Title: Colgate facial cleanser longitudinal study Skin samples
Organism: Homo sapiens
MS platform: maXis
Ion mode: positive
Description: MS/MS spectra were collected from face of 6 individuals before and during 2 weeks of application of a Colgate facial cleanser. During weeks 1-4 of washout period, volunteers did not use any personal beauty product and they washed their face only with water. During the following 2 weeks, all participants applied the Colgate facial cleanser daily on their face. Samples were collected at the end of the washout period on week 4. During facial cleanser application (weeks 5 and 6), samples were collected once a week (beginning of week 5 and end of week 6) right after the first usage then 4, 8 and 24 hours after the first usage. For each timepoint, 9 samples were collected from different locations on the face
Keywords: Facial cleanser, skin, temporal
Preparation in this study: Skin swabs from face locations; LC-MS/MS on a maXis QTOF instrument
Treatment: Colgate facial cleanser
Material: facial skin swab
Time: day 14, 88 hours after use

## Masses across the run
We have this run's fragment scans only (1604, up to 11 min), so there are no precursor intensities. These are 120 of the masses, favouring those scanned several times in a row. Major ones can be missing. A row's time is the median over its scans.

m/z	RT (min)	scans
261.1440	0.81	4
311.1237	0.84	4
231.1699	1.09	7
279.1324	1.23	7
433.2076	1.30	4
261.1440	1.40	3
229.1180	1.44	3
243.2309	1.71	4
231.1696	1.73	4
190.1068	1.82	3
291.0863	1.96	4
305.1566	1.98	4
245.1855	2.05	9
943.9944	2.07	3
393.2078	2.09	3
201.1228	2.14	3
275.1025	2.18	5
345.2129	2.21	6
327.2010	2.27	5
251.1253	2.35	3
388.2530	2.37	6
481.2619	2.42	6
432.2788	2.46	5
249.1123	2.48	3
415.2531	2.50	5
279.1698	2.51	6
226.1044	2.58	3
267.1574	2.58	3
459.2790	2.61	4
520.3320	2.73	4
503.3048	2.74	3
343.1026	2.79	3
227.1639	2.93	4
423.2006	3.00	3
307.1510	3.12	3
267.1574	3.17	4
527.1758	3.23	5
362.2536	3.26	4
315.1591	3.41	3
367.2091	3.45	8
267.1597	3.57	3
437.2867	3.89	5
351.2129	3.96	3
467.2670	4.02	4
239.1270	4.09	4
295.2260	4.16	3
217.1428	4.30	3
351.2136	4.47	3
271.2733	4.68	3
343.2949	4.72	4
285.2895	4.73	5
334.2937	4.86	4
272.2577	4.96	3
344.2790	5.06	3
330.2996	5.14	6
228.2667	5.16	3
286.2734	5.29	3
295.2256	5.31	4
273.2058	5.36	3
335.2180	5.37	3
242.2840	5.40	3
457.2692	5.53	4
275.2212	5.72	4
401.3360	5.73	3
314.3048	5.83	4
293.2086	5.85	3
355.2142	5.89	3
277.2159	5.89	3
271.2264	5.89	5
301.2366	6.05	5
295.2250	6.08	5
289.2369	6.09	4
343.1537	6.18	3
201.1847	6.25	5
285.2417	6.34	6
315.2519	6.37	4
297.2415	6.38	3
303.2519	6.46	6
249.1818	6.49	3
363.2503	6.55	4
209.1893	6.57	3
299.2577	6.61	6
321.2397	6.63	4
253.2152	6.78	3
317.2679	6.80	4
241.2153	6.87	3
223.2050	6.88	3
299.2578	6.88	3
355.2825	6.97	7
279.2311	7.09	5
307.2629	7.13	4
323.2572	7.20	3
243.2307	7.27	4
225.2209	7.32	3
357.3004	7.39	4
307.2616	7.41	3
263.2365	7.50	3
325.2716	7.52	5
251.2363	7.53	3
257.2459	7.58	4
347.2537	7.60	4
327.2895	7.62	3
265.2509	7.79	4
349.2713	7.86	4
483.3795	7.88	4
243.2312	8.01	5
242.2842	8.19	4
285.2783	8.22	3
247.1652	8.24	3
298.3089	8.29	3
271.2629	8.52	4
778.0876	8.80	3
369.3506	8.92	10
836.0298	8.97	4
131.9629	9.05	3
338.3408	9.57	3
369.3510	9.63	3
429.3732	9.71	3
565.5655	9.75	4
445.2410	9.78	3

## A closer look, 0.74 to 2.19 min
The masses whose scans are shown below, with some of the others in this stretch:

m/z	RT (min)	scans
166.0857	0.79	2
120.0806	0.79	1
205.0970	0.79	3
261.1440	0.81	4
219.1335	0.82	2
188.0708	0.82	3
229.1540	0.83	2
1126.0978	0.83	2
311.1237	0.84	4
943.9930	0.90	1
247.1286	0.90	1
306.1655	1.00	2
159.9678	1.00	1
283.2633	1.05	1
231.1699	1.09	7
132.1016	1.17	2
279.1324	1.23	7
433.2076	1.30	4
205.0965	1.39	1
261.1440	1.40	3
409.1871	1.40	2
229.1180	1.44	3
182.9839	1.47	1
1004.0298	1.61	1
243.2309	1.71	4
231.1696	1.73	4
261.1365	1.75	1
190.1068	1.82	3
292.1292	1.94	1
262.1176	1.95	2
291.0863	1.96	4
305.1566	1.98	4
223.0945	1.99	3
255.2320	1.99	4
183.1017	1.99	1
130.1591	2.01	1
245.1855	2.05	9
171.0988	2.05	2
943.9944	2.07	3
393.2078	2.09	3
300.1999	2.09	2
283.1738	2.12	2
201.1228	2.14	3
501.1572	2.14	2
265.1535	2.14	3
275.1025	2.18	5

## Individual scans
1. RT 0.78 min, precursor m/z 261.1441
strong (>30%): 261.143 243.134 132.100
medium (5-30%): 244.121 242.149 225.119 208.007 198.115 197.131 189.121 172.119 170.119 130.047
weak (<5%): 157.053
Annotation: Ion C11H21N2O5+, likely [M+H]+ of C11H20N2O5; structure open.

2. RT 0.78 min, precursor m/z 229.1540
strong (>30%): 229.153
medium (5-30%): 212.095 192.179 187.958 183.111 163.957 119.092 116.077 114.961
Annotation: The ion is C11H21N2O3+. A better scan would help confirm this.

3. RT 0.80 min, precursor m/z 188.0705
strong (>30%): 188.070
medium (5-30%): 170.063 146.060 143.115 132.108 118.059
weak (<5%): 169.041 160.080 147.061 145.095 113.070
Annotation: The ion is C11H10NO2+.

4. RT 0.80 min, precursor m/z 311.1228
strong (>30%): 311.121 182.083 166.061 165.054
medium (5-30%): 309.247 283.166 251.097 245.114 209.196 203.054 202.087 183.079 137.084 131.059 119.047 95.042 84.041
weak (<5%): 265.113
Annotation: Ion C14H19N2O6+, likely [M+H]+ of C14H18N2O6; structure open.
Peak formulas, by exact mass: m/z 131.059 C8H7N2+ | m/z 165.054 C9H9O3+ | m/z 183.079 C13H11O+ | m/z 202.087 C12H12NO2+ | m/z 203.054 C8H11O6+ | m/z 245.114 C10H17N2O5+ | m/z 311.121 precursor
Ranked candidates for C14H18N2O6 [M+H]+: 31% Glutamyltyrosine, NC(CCC(=O)NC(Cc1ccc(O)cc1)C(=O)O)C(=O)O | 11% alpha-Glutamyl-Tyrosine, NC(CCC(=O)O)C(=O)NC(Cc1ccc(O)cc1)C(=O)O | 58% none of these

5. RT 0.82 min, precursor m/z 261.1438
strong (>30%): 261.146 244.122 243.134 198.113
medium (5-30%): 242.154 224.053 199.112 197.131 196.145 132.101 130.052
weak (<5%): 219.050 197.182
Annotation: Tentative composition C11H21N2O5+.
Peak formulas, by exact mass: m/z 132.101 C6H14NO2+ | m/z 198.113 C10H16NO3+ | m/z 243.134 C11H19N2O4+ | m/z 261.146 precursor
Ranked candidates for C11H20N2O5 [M+H]+: 17% gamma-Glutamylleucine, CC(C)CC(NC(=O)CCC(N)C(=O)O)C(=O)O | 9% gamma-Glu-Ile, CCC(C)C(NC(=O)CCC(N)C(=O)O)C(=O)O | 8% 6-[[(4S)-4-amino-4-carboxybutanoyl]amino]hexanoic acid, NC(CCC(=O)NCCCCCC(=O)O)C(=O)O | 4% 2-[[(4S)-4-amino-4-carboxybutanoyl]amino]hexanoic acid, CCCCC(NC(=O)CCC(N)C(=O)O)C(=O)O | 62% none of these

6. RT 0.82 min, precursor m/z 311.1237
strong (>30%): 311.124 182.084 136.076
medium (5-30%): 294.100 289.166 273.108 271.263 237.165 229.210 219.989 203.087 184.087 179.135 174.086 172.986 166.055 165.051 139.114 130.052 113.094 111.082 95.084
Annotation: [M+H]+ of C14H18N2O6; best candidate, uncertain: Glutamyltyrosine, NC(CCC(=O)NC(Cc1ccc(O)cc1)C(=O)O)C(=O)O.

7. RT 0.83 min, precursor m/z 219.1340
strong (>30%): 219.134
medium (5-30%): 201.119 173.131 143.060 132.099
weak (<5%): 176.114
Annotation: The ion is C9H19N2O4+.

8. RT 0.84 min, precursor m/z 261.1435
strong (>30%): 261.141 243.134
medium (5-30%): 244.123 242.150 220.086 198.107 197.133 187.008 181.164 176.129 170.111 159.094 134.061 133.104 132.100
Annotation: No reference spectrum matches. Tentative formulas, best first: C11H21N2O5+, score 0.89. If right, neutral C11H20N2O5, [M+H]+. Assuming C11H21N2O5+: fragment formulas: 243.134 C11H19N2O4+, 176.129 C8H18NO3+, 134.061 C8H8NO+. Losses from the precursor: H2O to 243.134, C5H7NO3 to 132.100.

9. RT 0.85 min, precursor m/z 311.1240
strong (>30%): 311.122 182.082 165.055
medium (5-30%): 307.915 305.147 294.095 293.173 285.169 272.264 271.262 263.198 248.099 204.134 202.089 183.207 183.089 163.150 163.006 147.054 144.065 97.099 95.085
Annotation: [M+H]+ of C14H18N2O6; best candidate, uncertain: Glutamyltyrosine, NC(CCC(=O)NC(Cc1ccc(O)cc1)C(=O)O)C(=O)O.
Peak formulas, by exact mass: m/z 95.085 C7H11+ | m/z 144.065 C6H10NO3+ | m/z 147.054 C8H7N2O+ | m/z 165.055 C9H9O3+ | m/z 182.082 C9H12NO3+ | m/z 294.095 C14H16NO6+ | m/z 311.122 precursor
Ranked candidates for C14H18N2O6 [M+H]+: 54% Glutamyltyrosine, NC(CCC(=O)NC(Cc1ccc(O)cc1)C(=O)O)C(=O)O | 11% alpha-Glutamyl-Tyrosine, NC(CCC(=O)O)C(=O)NC(Cc1ccc(O)cc1)C(=O)O | 35% none of these

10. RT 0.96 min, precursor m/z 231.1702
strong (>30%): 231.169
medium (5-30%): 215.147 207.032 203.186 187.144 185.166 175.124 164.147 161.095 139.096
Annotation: Tentative composition C11H23N2O3+. A better scan would help confirm this.

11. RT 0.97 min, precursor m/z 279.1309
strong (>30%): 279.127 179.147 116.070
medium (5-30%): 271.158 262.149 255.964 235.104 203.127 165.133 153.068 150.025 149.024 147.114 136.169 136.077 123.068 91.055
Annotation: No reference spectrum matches. No formula scored well. Small ions: 116.070 C5H10NO2+, 91.055 C7H7+.

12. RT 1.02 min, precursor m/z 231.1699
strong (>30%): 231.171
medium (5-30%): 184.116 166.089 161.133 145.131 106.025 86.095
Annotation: Tentative composition C11H23N2O3+. A better scan would help confirm this.

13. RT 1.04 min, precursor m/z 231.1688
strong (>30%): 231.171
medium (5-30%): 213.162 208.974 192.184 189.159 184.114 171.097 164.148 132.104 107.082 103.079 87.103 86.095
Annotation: The ion is C11H23N2O3+. A better scan would help confirm this.

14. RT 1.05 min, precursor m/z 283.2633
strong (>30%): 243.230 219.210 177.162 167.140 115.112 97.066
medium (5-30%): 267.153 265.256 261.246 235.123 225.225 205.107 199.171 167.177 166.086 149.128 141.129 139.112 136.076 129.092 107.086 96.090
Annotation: Ion C18H35O2+, likely [M+H]+ of C18H34O2; structure open.

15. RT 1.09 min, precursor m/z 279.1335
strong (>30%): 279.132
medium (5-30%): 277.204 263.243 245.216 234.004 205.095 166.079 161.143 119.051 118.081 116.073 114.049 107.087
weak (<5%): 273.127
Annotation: Tentative composition C14H19N2O4+. A better scan would help confirm this. Much of the strong signal is not assigned to this ion.

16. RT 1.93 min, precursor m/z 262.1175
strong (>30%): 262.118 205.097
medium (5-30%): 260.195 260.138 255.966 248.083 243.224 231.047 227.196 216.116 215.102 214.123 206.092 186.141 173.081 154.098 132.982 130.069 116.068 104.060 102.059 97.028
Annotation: Tentative composition C13H16N3O3+. A better scan would help confirm this.

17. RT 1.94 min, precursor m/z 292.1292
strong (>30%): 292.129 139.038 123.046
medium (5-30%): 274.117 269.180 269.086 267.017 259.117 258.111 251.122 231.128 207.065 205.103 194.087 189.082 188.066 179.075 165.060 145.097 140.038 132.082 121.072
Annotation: The ion is C14H18N3O4+. A better scan would help confirm this.

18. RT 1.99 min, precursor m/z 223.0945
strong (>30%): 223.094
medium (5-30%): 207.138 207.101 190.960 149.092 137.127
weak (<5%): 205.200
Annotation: Tentative composition C10H16NaO4+. A better scan would help confirm this.

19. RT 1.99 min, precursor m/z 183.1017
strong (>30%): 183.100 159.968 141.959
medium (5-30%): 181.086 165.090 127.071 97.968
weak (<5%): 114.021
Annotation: The ion is C10H15O3+. A better scan would help confirm this.

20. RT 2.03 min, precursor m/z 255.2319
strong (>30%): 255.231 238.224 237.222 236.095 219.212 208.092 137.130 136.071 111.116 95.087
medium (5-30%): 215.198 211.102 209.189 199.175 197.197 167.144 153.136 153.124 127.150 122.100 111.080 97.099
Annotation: The ion is C16H31O2+.

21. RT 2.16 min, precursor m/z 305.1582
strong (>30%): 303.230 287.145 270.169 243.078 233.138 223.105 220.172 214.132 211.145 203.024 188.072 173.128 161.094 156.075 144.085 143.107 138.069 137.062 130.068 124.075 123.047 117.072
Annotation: Tentative composition C12H26NaO7+. This ion alone may not settle the call. Much of the strong signal is not assigned to this ion.

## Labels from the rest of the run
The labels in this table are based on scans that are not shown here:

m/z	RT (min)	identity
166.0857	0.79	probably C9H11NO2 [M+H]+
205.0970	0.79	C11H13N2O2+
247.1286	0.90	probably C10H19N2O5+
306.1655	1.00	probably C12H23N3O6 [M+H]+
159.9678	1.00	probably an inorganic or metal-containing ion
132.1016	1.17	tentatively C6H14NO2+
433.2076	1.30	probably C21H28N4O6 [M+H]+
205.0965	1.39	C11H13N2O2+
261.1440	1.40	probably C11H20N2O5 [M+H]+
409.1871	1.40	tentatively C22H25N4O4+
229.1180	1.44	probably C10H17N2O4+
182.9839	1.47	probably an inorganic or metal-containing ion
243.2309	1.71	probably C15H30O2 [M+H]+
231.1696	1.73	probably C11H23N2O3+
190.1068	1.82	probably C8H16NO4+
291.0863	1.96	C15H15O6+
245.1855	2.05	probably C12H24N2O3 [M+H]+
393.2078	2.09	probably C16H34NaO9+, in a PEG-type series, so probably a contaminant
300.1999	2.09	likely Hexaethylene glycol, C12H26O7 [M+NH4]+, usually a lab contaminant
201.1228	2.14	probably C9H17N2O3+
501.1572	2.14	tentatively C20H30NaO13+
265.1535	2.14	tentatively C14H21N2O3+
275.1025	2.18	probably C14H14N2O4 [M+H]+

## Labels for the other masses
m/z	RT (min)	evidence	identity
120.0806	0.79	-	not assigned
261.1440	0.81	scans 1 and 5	probably C11H20N2O5 [M+H]+
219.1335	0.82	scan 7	probably C9H19N2O4+
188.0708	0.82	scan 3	probably C11H10NO2+
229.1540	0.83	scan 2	probably C11H21N2O3+
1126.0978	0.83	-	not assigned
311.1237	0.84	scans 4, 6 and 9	tentatively Glutamyltyrosine, C14H18N2O6 [M+H]+
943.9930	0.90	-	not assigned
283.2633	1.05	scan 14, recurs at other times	probably C18H34O2 [M+H]+ (perhaps background, or a peak's tail)
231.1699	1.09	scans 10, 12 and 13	tentatively C11H23N2O3+
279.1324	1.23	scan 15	tentatively C14H19N2O4+ (the spectrum may be mixed)
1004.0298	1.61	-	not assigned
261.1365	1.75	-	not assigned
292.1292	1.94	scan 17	probably C14H18N3O4+
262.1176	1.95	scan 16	tentatively C13H16N3O3+
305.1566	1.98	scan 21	tentatively C12H26NaO7+ (the spectrum may be mixed)
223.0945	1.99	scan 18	tentatively C10H16NaO4+
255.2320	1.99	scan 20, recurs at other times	probably C16H31O2+ (perhaps background, or a peak's tail)
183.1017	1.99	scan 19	probably C10H15O3+
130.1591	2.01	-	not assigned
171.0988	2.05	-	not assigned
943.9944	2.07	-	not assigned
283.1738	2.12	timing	probably [M+H]+ of the molecule that gives 300.1999 (likely Hexaethylene glycol), usually a lab contaminant

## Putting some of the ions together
- At 2.09 min, 2 masses probably come from one molecule, likely Hexaethylene glycol (C12H26O7), usually a lab contaminant: 300.1999 [M+NH4]+ and 283.1738 [M+H]+.